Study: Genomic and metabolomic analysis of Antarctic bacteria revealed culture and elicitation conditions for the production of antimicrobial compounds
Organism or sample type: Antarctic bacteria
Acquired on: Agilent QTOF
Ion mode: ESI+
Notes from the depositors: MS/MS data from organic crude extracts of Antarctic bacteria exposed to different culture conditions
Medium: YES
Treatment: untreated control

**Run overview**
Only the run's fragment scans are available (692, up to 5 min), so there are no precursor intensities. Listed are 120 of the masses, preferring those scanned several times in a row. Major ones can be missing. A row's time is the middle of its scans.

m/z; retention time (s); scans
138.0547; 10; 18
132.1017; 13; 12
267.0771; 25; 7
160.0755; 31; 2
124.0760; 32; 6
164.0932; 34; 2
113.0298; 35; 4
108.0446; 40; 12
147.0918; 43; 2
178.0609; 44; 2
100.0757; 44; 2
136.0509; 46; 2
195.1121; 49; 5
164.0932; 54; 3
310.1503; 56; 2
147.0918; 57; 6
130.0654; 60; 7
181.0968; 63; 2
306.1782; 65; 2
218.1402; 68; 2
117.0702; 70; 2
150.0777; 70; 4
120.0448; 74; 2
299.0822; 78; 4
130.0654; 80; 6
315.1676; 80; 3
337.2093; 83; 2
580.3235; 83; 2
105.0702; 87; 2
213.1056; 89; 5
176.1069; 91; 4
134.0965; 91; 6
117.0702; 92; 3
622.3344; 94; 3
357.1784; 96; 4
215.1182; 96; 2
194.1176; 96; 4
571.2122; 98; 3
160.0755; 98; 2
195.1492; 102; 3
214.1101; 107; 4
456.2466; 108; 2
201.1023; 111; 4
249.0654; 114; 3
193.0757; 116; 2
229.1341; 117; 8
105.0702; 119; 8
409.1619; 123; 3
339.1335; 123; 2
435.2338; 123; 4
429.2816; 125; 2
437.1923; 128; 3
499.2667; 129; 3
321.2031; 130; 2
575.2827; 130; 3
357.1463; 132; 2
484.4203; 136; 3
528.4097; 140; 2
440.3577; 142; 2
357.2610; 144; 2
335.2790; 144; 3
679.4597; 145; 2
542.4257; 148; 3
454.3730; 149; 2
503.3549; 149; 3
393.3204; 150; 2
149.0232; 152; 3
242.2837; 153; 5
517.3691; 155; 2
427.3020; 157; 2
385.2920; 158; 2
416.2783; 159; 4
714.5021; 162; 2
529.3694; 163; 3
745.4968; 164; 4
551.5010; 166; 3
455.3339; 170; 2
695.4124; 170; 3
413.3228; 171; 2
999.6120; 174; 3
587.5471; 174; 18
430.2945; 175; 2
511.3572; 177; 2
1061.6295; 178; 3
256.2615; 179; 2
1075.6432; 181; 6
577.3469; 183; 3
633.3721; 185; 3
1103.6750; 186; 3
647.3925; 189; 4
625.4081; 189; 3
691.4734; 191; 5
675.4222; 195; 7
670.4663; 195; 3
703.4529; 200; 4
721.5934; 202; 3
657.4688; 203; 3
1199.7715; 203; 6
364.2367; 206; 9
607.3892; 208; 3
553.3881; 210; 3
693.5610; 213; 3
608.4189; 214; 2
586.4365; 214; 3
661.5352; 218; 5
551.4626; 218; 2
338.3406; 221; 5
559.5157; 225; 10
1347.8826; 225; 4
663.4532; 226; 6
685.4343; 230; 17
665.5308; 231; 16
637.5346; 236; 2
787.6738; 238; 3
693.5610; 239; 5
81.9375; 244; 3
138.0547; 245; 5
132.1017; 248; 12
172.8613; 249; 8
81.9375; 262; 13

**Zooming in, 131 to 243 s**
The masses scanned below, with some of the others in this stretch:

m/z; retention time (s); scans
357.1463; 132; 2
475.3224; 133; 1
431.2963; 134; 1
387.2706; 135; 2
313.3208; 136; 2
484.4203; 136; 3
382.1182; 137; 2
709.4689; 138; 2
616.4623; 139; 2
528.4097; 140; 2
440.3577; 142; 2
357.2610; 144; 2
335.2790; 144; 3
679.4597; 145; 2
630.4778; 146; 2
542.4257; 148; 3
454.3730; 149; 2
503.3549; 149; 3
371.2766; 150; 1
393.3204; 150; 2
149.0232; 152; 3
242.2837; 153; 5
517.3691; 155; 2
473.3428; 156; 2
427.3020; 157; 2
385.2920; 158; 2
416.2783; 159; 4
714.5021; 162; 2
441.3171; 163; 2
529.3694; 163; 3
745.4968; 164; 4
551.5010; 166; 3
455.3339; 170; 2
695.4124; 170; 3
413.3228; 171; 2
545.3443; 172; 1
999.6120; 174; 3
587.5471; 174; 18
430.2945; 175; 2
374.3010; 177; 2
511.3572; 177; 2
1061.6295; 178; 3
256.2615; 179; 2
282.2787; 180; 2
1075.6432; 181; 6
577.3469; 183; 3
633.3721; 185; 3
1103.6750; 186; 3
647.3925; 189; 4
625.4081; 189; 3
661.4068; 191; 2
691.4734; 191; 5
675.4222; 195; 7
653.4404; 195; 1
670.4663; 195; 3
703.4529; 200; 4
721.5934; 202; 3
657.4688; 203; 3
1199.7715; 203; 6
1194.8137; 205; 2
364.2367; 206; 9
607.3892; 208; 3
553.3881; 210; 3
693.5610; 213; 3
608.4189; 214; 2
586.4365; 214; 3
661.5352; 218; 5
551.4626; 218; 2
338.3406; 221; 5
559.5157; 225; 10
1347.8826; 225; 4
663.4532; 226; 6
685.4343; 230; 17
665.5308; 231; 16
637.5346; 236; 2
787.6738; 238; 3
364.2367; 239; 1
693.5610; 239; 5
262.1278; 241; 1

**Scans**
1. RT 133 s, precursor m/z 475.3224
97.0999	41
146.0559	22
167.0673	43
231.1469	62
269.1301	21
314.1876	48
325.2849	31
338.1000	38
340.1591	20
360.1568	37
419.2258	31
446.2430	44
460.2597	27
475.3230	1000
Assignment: Ion formula C23H48NaO8+; adduct and structure open. This ion alone may not settle the call.

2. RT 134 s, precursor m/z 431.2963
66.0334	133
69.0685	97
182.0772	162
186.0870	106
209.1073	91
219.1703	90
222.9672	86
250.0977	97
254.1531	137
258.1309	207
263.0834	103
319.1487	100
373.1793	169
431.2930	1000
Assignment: Ion formula C21H44NaO7+; adduct and structure open. This ion alone may not settle the call.

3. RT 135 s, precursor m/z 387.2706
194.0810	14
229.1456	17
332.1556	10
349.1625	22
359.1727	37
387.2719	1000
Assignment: Ion formula C19H40NaO6+; adduct and structure open. This ion alone may not settle the call.

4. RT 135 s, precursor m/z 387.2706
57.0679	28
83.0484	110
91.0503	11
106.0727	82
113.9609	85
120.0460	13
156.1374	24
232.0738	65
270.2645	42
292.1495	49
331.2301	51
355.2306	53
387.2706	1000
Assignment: Ion formula C19H40NaO6+; adduct and structure open. This ion alone may not settle the call.

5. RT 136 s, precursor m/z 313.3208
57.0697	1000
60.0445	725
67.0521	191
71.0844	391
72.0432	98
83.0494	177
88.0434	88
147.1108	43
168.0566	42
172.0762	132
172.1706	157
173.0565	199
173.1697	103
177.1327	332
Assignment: Likely formula C19H40N2O ([M+H]+, ion C19H41N2O+).

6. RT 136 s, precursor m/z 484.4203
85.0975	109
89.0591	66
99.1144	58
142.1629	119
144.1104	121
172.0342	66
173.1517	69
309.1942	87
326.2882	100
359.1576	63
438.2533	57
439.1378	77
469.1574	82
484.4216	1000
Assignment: Small ions: 89.0591 C4H9O2+. Often a marker: 89.0591 (polyethylene glycol unit); isomers are possible.

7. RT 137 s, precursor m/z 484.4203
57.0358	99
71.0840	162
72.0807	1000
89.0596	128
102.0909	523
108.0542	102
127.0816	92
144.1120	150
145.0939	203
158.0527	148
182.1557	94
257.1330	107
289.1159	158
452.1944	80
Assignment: Small ions: 89.0596 C4H9O2+, 72.0807 C4H10N+, 71.0840 C5H11+.

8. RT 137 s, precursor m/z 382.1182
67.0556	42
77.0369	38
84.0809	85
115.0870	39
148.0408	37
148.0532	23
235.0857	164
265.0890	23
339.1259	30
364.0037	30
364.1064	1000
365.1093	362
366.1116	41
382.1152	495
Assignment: Likely formula C23H15N3O3 ([M+H]+, ion C23H16N3O3+).

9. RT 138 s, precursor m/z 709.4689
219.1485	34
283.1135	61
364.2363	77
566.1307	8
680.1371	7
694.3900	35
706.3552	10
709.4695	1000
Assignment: Likely formula C34H70O13 ([M+Na]+, ion C34H70NaO13+). This ion alone may not settle the call.

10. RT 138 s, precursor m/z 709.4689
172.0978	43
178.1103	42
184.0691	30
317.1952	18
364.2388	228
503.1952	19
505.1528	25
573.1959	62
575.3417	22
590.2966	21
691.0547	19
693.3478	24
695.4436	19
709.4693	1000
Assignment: Tentatively CCCCCCCCCCOCCOCCOCCOCCOCCOCCOCCOCCOCCOCCOCCOCCO or a related isomer (C34H70O13, [M+Na]+). Class: Organooxygen compounds. This ion alone may not settle the call.

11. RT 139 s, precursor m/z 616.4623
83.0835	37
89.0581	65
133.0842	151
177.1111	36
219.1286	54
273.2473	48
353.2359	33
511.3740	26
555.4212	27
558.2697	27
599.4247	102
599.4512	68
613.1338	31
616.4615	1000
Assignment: Likely formula C30H62O11 ([M+NH4]+, ion C30H66NO11+).

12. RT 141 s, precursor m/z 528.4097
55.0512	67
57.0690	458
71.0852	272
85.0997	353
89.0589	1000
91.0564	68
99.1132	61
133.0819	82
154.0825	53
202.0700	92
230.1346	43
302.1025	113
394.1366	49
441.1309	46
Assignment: Likely formula C26H54O9 ([M+NH4]+, ion C26H58NO9+).
Candidates for C26H54O9 [M+NH4]+, with the chance of each: CCCCCCCCCCOCCOCCOCCOCCOCCOCCOCCOCCO: 0.51 | other: 0.49

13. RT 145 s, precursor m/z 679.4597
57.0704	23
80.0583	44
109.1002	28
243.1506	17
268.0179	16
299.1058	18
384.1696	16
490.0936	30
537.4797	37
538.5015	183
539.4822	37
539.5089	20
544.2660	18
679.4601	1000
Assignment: Ion formula C33H68NaO12+; adduct and structure open. This ion alone may not settle the call.

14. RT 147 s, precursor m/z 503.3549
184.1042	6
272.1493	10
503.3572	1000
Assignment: Ion formula probably C25H52NaO8+. This ion alone may not settle the call.

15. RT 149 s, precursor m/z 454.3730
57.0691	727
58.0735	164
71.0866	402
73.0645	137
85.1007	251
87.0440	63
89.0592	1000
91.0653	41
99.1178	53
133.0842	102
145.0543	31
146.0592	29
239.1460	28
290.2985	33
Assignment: Likely formula C23H48O7 ([M+NH4]+, ion C23H52NO7+).
Candidates for C23H48O7 [M+NH4]+, with the chance of each: CCCCCCCCCCCOCCOCCOCCOCCOCCOCCO: 0.21 | other: 0.79

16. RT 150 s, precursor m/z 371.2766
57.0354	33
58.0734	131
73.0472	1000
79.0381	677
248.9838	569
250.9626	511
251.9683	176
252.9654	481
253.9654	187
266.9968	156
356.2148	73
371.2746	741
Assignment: Ion formula C19H40NaO5+; adduct and structure open. This ion alone may not settle the call. Much of the strong signal is not assigned to this ion.

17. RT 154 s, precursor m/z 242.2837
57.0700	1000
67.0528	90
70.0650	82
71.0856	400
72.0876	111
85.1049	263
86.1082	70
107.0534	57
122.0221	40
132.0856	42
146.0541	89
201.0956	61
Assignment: Ion formula C16H36N+; adduct and structure open.

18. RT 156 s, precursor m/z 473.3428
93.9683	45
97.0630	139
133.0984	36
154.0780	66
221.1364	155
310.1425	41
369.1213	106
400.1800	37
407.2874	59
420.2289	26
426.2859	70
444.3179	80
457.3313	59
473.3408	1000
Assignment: Ion formula probably C24H50NaO7+. This ion alone may not settle the call.

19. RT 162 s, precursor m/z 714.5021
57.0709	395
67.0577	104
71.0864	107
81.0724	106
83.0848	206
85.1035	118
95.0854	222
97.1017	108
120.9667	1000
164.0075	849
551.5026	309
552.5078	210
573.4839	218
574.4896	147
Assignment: Probably PE 32:0, C37H74NO8P, as [M+Na]+.

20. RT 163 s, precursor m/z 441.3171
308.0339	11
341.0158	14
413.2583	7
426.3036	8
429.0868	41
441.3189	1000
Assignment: Reads as siloxane background ion.

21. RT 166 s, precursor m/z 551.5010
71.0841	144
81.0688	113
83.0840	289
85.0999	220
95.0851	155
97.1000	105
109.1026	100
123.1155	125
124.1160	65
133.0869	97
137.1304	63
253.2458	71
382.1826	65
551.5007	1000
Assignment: Ion formula C35H67O4+; adduct and structure open.

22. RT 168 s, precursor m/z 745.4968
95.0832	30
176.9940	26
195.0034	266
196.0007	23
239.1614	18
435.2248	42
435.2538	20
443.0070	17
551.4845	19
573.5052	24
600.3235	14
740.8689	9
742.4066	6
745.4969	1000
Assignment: Ion formula probably C38H75NaO10P+.

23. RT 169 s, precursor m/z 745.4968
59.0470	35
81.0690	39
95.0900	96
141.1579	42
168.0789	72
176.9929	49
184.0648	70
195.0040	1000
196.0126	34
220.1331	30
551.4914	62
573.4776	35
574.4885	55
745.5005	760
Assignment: Likely formula C38H75O10P ([M+Na]+, ion C38H75NaO10P+). Class: Glycerophospholipids.

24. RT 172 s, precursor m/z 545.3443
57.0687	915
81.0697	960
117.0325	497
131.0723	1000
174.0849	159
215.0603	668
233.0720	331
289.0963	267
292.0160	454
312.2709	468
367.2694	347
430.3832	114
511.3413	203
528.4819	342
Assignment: Small ions: 174.0849 C6H12N3O3+, 81.0697 C6H9+, 57.0687 C4H9+.

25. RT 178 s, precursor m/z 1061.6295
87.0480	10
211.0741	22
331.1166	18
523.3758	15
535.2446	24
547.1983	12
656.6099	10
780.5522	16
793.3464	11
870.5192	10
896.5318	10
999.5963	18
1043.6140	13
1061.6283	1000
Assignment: Neutral losses: H2O to 1043.6140.

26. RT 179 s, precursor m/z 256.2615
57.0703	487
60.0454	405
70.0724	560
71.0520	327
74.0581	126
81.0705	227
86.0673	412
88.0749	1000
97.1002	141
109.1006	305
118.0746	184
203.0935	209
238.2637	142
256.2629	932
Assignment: Ion formula probably C16H34NO+.

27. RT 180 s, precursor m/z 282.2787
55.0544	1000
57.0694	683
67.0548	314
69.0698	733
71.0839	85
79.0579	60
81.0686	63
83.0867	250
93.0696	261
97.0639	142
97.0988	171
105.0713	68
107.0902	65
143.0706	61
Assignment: Ion formula C18H36NO+; adduct and structure open. Class: Fatty Acyls.

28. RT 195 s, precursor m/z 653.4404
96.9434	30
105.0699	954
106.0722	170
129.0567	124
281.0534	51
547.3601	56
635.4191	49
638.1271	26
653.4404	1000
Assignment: Ion formula probably C40H61O7+. This ion alone may not settle the call.

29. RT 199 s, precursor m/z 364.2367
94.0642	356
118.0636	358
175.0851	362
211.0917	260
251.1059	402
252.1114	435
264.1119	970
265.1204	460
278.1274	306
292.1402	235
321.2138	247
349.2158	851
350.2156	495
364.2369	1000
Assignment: Ion formula C23H30N3O+; adduct and structure open. A better scan would help confirm this.

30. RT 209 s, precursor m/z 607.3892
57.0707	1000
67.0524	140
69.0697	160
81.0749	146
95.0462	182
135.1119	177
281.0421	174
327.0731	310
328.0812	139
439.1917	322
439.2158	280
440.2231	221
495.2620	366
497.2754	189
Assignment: Ion formula probably C38H56O4P+. A better scan would help confirm this.

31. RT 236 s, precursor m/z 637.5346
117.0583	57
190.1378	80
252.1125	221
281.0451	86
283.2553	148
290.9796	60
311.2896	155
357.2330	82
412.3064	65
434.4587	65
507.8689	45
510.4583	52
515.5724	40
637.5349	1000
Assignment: Neutral losses: C8H13NO5 to 434.4587.

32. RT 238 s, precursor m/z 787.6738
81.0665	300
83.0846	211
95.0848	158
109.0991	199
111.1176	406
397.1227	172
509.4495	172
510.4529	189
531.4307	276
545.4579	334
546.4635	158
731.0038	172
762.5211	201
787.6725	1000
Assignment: Small ions: 111.1176 C8H15+, 83.0846 C6H11+.

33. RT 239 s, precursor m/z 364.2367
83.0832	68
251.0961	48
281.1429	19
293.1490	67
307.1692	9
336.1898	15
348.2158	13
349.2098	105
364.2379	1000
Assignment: Ion formula probably C23H30N3O+. A better scan would help confirm this.

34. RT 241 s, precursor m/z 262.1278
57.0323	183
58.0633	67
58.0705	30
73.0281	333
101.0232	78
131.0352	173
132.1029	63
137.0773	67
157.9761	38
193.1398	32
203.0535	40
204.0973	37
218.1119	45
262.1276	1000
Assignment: Ion formula probably C11H20NO6+. A better scan would help confirm this.

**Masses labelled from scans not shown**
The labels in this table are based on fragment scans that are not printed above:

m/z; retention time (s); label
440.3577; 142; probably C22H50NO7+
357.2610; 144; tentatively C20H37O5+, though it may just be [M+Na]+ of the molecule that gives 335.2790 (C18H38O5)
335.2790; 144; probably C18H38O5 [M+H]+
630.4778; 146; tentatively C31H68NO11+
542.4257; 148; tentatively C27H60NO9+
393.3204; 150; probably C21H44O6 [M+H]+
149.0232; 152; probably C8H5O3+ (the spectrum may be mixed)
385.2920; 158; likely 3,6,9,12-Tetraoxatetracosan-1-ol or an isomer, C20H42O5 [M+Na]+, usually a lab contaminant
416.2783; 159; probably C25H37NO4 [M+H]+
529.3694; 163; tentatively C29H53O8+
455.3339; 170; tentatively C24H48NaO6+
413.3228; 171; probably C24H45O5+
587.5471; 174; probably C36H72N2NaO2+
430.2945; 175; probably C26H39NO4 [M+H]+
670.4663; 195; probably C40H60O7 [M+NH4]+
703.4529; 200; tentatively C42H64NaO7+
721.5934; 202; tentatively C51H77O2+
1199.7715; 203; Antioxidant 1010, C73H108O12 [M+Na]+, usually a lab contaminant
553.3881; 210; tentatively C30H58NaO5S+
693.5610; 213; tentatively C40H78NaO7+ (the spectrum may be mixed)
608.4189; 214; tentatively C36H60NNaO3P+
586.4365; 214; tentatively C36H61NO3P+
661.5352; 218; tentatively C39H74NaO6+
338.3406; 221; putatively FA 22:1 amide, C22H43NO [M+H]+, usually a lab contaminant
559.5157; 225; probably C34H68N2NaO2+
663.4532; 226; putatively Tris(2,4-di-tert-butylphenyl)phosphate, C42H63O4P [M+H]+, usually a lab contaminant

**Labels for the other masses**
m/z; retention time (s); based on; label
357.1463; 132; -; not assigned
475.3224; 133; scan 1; probably C23H48NaO8+
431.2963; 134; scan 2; probably C21H44NaO7+
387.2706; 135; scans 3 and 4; probably C19H40NaO6+
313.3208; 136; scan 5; probably C19H40N2O [M+H]+
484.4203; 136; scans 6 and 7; not assigned
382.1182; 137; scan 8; probably C23H15N3O3 [M+H]+
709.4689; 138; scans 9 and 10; tentatively CCCCCCCCCCOCCOCCOCCOCCOCCOCCOCCOCCOCCOCCOCCOCCO or an isomer, C34H70O13 [M+Na]+, usually a lab contaminant
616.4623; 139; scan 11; probably C30H62O11 [M+NH4]+
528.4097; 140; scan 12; probably C26H54O9 [M+NH4]+
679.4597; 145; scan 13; probably C33H68NaO12+
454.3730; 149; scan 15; probably C23H48O7 [M+NH4]+
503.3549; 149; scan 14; tentatively C25H52NaO8+
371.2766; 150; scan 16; probably C19H40NaO5+ (the spectrum may be mixed)
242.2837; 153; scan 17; C16H36N+
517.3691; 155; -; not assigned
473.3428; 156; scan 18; tentatively C24H50NaO7+
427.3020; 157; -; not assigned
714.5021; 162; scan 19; likely PE 32:0, C37H74NO8P [M+Na]+
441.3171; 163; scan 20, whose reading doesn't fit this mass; not assigned
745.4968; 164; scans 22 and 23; probably C38H75O10P [M+Na]+
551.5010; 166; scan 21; C35H67O4+
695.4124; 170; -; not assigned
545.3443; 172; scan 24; not assigned
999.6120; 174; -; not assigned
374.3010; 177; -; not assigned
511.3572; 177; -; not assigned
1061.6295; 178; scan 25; not assigned
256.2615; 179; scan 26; tentatively C16H34NO+
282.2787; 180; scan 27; C18H36NO+
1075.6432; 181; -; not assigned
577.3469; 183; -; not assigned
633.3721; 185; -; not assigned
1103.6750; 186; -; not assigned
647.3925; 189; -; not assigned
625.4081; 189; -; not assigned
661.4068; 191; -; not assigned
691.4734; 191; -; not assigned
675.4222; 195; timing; probably [M+Na]+ of the molecule that gives 670.4663 (C40H60O7)
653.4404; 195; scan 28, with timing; probably [M+H]+ of the molecule that gives 670.4663 (C40H60O7)
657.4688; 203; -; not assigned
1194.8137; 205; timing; probably [M+NH4]+ of the molecule that gives 1199.7715 (Antioxidant 1010), usually a lab contaminant
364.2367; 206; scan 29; probably C23H30N3O+
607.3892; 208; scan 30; tentatively C38H56O4P+
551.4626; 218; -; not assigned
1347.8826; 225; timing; probably [2M+Na]+ of the molecule that gives 663.4532 (putatively Tris(2,4-di-tert-butylphenyl)phosphate), usually a lab contaminant
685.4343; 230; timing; probably [M+Na]+ of the molecule that gives 663.4532 (putatively Tris(2,4-di-tert-butylphenyl)phosphate), usually a lab contaminant
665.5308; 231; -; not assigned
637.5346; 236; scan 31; not assigned
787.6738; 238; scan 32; not assigned
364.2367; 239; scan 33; tentatively C23H30N3O+
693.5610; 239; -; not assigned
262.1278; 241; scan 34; tentatively C11H20NO6+

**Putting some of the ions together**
- At 195 s, 3 masses probably come from one molecule, C40H60O7: 670.4663 [M+NH4]+, 653.4404 [M+H]+ and 675.4222 [M+Na]+.
- At 203 s, 2 masses probably come from one molecule, Antioxidant 1010 (C73H108O12), usually a lab contaminant: 1199.7715 [M+Na]+ and 1194.8137 [M+NH4]+.
- At 226 s, 3 masses probably come from one molecule, putatively Tris(2,4-di-tert-butylphenyl)phosphate (C42H63O4P), usually a lab contaminant: 663.4532 [M+H]+, 685.4343 [M+Na]+ and 1347.8826 [2M+Na]+.